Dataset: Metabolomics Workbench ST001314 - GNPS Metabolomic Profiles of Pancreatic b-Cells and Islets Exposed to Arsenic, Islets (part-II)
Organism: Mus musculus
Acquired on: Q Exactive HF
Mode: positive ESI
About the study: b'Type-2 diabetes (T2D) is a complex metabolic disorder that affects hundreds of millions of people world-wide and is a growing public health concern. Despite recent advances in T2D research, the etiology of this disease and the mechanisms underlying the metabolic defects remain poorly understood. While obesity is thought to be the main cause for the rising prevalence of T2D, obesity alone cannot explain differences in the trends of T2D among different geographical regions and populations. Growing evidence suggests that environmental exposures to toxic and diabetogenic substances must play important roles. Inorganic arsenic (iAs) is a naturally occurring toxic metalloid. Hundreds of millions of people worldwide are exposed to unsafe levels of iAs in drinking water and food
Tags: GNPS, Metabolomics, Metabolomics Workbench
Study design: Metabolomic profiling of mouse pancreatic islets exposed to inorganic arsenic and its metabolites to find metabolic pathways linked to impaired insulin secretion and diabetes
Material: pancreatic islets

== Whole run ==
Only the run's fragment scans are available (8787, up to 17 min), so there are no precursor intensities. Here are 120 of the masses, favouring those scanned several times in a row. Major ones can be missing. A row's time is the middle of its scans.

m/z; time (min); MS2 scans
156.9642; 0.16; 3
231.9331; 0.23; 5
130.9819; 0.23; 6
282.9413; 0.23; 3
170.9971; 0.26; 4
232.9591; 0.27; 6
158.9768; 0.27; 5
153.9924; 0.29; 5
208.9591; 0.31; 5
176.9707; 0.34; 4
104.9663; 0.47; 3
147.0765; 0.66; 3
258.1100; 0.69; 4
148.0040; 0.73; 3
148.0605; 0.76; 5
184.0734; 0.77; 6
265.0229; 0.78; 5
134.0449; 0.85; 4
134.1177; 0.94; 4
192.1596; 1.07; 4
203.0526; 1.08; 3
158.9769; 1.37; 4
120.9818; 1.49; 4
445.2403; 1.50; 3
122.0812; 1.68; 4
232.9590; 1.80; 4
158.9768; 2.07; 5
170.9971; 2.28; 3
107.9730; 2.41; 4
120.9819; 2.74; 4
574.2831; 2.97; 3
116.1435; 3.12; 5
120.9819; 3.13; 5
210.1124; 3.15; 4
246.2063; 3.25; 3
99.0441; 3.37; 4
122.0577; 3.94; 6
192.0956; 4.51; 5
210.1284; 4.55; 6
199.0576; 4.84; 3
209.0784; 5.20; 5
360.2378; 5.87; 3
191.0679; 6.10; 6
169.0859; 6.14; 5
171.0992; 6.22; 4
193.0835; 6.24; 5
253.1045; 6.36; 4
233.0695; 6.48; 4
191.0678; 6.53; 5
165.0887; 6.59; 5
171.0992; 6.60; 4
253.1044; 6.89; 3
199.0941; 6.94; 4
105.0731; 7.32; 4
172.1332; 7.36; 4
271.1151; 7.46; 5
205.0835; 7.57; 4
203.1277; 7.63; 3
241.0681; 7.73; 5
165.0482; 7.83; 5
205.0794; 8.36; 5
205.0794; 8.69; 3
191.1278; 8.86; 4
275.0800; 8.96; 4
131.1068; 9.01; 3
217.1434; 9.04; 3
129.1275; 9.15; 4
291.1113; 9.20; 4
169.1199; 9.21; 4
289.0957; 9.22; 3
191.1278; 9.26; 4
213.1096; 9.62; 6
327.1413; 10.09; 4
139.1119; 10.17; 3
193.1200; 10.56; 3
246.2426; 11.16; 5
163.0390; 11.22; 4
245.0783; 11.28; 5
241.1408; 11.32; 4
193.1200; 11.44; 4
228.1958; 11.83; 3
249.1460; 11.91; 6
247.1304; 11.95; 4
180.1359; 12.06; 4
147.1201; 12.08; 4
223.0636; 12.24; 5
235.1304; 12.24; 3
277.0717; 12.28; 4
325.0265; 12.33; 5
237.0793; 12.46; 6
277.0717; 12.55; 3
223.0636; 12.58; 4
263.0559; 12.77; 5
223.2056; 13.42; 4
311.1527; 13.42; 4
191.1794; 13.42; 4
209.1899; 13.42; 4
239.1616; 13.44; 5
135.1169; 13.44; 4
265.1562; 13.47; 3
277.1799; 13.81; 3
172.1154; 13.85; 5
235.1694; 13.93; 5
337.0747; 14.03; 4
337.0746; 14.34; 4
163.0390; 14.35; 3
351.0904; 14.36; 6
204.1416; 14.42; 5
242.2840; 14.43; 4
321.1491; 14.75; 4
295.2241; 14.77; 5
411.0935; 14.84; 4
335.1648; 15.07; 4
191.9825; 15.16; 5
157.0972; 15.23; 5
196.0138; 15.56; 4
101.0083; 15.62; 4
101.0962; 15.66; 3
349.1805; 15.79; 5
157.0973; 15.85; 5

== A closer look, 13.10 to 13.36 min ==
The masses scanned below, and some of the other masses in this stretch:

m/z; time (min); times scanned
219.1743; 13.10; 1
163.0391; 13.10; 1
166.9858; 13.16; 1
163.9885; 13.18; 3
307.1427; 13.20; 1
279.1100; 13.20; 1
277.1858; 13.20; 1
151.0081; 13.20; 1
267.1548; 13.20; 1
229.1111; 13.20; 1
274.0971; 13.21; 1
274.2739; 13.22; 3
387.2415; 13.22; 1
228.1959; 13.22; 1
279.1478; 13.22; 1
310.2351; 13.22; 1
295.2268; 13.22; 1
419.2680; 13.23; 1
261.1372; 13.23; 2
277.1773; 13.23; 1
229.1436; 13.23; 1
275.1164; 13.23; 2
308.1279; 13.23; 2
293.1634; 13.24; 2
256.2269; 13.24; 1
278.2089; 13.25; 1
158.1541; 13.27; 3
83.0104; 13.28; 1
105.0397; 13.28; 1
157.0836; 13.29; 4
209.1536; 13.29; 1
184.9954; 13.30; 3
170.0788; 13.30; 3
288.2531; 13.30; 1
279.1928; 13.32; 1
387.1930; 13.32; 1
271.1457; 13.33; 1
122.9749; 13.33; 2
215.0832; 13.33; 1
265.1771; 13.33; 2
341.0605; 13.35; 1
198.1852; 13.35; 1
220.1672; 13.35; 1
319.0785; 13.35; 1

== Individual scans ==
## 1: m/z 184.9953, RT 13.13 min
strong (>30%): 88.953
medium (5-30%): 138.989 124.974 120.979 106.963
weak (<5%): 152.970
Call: Likely inorganic or metal-containing ion. (p = 0.80)

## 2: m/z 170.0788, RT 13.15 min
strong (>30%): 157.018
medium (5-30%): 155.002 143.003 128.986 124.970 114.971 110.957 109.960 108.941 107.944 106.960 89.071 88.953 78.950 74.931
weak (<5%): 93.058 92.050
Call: Best ion formula, uncertain: C6H13NNaO3+. Another ion of the same compound would help confirm this. Much of the strong signal is not assigned to this ion.

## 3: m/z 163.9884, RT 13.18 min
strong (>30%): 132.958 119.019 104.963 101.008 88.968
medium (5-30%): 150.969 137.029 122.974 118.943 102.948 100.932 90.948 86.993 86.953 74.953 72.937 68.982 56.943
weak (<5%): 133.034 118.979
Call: Likely inorganic or metal-containing ion. (p = 0.80)

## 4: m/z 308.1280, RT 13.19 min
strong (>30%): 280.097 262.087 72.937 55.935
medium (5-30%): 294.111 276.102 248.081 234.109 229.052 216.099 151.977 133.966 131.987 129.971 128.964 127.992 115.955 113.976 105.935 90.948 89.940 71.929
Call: Likely iron adduct ion: FeC12H28O5+. (p = 0.92)

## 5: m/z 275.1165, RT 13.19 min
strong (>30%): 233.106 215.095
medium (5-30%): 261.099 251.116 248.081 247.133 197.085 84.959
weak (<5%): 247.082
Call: Precursor loses C2H2O to 233.106, C2H4O2 to 215.095. No formula scored well. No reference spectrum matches.

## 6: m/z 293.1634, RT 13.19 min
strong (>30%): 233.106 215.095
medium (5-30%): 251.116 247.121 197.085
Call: Likely metal adduct ion. (p = 0.66)

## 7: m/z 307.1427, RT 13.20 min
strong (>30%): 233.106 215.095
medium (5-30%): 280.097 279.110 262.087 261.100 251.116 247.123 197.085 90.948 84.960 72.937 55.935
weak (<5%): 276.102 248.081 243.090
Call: Likely iron adduct ion: FeC10H27N4O3+. (p = 0.74)

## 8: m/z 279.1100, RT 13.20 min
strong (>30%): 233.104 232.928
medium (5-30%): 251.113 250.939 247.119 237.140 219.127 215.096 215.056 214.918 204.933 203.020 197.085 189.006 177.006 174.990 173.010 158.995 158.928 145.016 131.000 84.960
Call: Likely metal adduct ion. (p = 0.54)

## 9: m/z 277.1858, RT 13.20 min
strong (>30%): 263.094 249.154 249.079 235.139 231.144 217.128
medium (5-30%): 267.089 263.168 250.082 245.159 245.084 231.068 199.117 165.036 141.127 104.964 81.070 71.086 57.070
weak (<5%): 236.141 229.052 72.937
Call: Precursor loses C2H4 to 249.154, C3H6 to 235.139, C2H6O to 231.144. No formula scored well. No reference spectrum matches.

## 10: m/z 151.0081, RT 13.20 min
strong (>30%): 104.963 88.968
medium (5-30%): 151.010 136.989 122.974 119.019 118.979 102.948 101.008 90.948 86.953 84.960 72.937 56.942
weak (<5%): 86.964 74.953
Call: Likely inorganic or metal-containing ion. (p = 0.80)

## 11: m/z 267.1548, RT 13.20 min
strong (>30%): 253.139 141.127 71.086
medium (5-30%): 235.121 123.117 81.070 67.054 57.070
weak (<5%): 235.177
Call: Candidate ion formulas, none certain: C10H23N2O6+ 0.84. Assuming C10H23N2O6+: assigned product ions: 253.139 C9H21N2O6+, 141.127 C9H17O+, 123.117 C9H15+, 81.070 C6H9+, 71.086 C5H11+, 67.054 C5H7+, 57.070 C4H9+. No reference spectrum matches.

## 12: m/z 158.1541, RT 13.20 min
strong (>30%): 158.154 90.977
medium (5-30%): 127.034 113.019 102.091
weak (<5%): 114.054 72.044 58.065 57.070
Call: Best ion formula, uncertain: C9H20NO+.

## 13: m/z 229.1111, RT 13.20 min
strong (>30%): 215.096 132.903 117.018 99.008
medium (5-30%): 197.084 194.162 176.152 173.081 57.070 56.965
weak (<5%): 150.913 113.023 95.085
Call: No formula scored well. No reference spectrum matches.

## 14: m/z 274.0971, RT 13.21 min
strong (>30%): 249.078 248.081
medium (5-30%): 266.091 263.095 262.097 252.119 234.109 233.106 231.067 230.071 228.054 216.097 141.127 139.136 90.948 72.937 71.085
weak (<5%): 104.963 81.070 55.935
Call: Likely iron adduct ion: FeC10H22N2O3+. (p = 0.83)

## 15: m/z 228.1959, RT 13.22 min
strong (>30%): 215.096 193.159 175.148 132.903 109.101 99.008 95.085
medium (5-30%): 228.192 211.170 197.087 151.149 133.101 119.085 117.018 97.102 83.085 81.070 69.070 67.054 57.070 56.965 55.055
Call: Composition C13H26NO2+; not identified further. (p = 0.99).
Peak formulas, by exact mass: 55.055 = C4H7+; 57.070 = C4H9+; 67.054 = C5H7+; 69.070 = C5H9+; 81.070 = C6H9+; 83.085 = C6H11+; 95.085 = C7H11+; 97.102 = C7H13+; 109.101 = C8H13+; 119.085 = C9H11+; 133.101 = C10H13+; 151.149 = C11H19+ (loss of C2H7NO2); 175.148 = C13H19+ (loss of 2 H2O + NH3); 193.159 = C13H21O+ (loss of H2O + NH3)

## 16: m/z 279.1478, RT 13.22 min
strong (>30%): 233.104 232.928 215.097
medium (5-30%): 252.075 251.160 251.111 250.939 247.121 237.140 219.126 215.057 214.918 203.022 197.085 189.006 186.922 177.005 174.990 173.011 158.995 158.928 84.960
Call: Precursor loses C2H4O2 to 219.126. No formula scored well. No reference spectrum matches.

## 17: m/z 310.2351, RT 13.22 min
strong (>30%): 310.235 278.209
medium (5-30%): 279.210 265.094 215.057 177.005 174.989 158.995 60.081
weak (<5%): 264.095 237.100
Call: Likely formula C16H33NO3 ([M+Na]+, ion C16H33NNaO3+). (p = 0.83). Class: Carboxylic acids and derivatives. Another ion of the same compound would help confirm this.
Peak formulas, by exact mass: 60.081 = C3H10N+; 278.209 = C15H29NNaO2+ (loss of CH4O); 310.235 = precursor

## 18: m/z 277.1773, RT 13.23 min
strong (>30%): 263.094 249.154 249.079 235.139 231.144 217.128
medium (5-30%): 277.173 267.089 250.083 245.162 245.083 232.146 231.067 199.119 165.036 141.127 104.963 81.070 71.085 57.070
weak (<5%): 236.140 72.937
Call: Best ion formula, uncertain: C15H26NaO3+. Another ion of the same compound would help confirm this. Much of the strong signal is not assigned to this ion.

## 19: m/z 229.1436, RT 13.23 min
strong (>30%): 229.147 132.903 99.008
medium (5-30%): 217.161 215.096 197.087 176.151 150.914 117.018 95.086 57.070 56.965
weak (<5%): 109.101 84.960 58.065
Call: Likely formula C12H20O4 ([M+H]+, ion C12H21O4+). Much of the strong signal is not assigned to this ion.

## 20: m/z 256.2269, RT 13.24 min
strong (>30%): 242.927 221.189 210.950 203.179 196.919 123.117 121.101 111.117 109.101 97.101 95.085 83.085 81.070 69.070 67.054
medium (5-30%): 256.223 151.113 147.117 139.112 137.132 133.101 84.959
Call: Composition C15H30NO2+; not identified further. (p = 0.99).
Peak formulas, by exact mass: 67.054 = C5H7+; 69.070 = C5H9+; 81.070 = C6H9+; 83.085 = C6H11+; 95.085 = C7H11+; 97.101 = C7H13+; 109.101 = C8H13+; 111.117 = C8H15+; 121.101 = C9H13+; 123.117 = C9H15+; 133.101 = C10H13+; 137.132 = C10H17+; 139.112 = C9H15O+; 203.179 = C15H23+ (loss of 2 H2O + NH3); 221.189 = C15H25O+ (loss of H2O + NH3)

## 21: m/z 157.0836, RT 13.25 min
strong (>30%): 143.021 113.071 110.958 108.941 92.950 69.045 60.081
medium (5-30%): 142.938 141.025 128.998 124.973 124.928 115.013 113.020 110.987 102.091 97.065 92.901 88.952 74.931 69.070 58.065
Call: No formula scored well. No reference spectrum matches.

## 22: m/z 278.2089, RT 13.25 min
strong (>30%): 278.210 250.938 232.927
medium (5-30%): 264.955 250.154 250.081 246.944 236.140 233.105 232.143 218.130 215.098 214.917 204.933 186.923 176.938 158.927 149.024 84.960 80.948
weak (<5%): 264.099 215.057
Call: Composition C15H29NNaO2+; not identified further. Another ion of the same compound would help confirm this. Much of the strong signal is not assigned to this ion.

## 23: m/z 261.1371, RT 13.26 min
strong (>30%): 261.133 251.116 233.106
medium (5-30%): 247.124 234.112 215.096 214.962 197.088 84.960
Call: Likely metal adduct ion. (p = 0.74)

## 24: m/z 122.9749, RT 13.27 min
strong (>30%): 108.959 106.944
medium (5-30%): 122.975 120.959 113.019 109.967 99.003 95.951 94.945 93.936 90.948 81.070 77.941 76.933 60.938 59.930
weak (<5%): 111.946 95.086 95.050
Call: Likely inorganic or metal-containing ion. (p = 0.80)

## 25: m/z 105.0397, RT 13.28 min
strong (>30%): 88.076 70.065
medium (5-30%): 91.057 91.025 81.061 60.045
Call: No formula scored well. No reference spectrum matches.

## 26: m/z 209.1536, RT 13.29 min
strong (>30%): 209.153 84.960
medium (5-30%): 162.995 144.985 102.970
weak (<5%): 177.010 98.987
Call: Best ion formula, uncertain: C13H21O2+. The call may need more than this one scan. Much of the strong signal is not assigned to this ion.

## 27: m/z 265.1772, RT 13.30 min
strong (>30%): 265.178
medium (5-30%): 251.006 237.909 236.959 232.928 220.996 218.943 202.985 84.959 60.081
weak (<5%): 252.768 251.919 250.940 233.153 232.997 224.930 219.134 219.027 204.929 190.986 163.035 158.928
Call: Precursor loses C2H6O to 219.134. No formula scored well. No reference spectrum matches.

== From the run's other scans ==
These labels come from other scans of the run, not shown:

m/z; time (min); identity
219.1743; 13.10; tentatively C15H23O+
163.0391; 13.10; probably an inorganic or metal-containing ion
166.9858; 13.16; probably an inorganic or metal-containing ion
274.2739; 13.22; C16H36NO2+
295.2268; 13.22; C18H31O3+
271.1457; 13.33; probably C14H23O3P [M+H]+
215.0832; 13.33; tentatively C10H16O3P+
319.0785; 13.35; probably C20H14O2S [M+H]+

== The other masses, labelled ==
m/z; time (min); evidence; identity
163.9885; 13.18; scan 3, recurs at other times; probably an inorganic or metal-containing ion (perhaps background, or a peak's tail)
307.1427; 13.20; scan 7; probably an iron adduct ion
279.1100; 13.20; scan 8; probably a metal adduct ion
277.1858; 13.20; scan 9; unlabelled
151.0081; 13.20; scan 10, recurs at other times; probably an inorganic or metal-containing ion (perhaps background, or a peak's tail)
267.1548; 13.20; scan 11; unlabelled
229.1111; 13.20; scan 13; unlabelled
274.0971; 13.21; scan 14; probably an iron adduct ion
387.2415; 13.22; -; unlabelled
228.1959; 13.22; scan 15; C13H26NO2+
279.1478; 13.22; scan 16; unlabelled
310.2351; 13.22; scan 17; probably C16H33NO3 [M+Na]+
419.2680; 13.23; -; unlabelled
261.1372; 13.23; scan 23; probably a metal adduct ion
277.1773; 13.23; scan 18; tentatively C15H26NaO3+ (the spectrum may be mixed)
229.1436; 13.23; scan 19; probably C12H20O4 [M+H]+ (the spectrum may be mixed)
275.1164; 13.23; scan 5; unlabelled
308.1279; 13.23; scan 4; probably an iron adduct ion
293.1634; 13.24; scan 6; probably a metal adduct ion
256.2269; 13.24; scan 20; C15H30NO2+
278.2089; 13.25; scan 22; probably C15H29NNaO2+ (the spectrum may be mixed)
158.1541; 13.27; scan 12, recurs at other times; tentatively C9H20NO+ (perhaps background, or a peak's tail)
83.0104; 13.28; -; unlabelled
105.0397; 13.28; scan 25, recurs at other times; unlabelled (perhaps background, or a peak's tail)
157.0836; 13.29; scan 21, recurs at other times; unlabelled (perhaps background, or a peak's tail)
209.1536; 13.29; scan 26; tentatively C13H21O2+ (the spectrum may be mixed)
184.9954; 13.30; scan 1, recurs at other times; probably an inorganic or metal-containing ion (perhaps background, or a peak's tail)
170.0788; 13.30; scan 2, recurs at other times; tentatively C6H13NNaO3+ (the spectrum may be mixed) (perhaps background, or a peak's tail)
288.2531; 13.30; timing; probably [M+H]+ of the molecule that gives 310.2351 (C16H33NO3)
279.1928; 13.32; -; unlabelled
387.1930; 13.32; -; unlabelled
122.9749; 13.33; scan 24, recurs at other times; probably an inorganic or metal-containing ion (perhaps background, or a peak's tail)
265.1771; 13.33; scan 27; unlabelled
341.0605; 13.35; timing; probably [M+Na]+ of the molecule that gives 319.0785 (C20H14O2S)
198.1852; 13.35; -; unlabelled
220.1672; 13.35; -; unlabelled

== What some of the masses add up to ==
- At 13.22 min, 2 masses probably come from one molecule, C16H33NO3: 310.2351 [M+Na]+ and 288.2531 [M+H]+.
- At 13.35 min, 2 masses probably come from one molecule, C20H14O2S: 319.0785 [M+H]+ and 341.0605 [M+Na]+.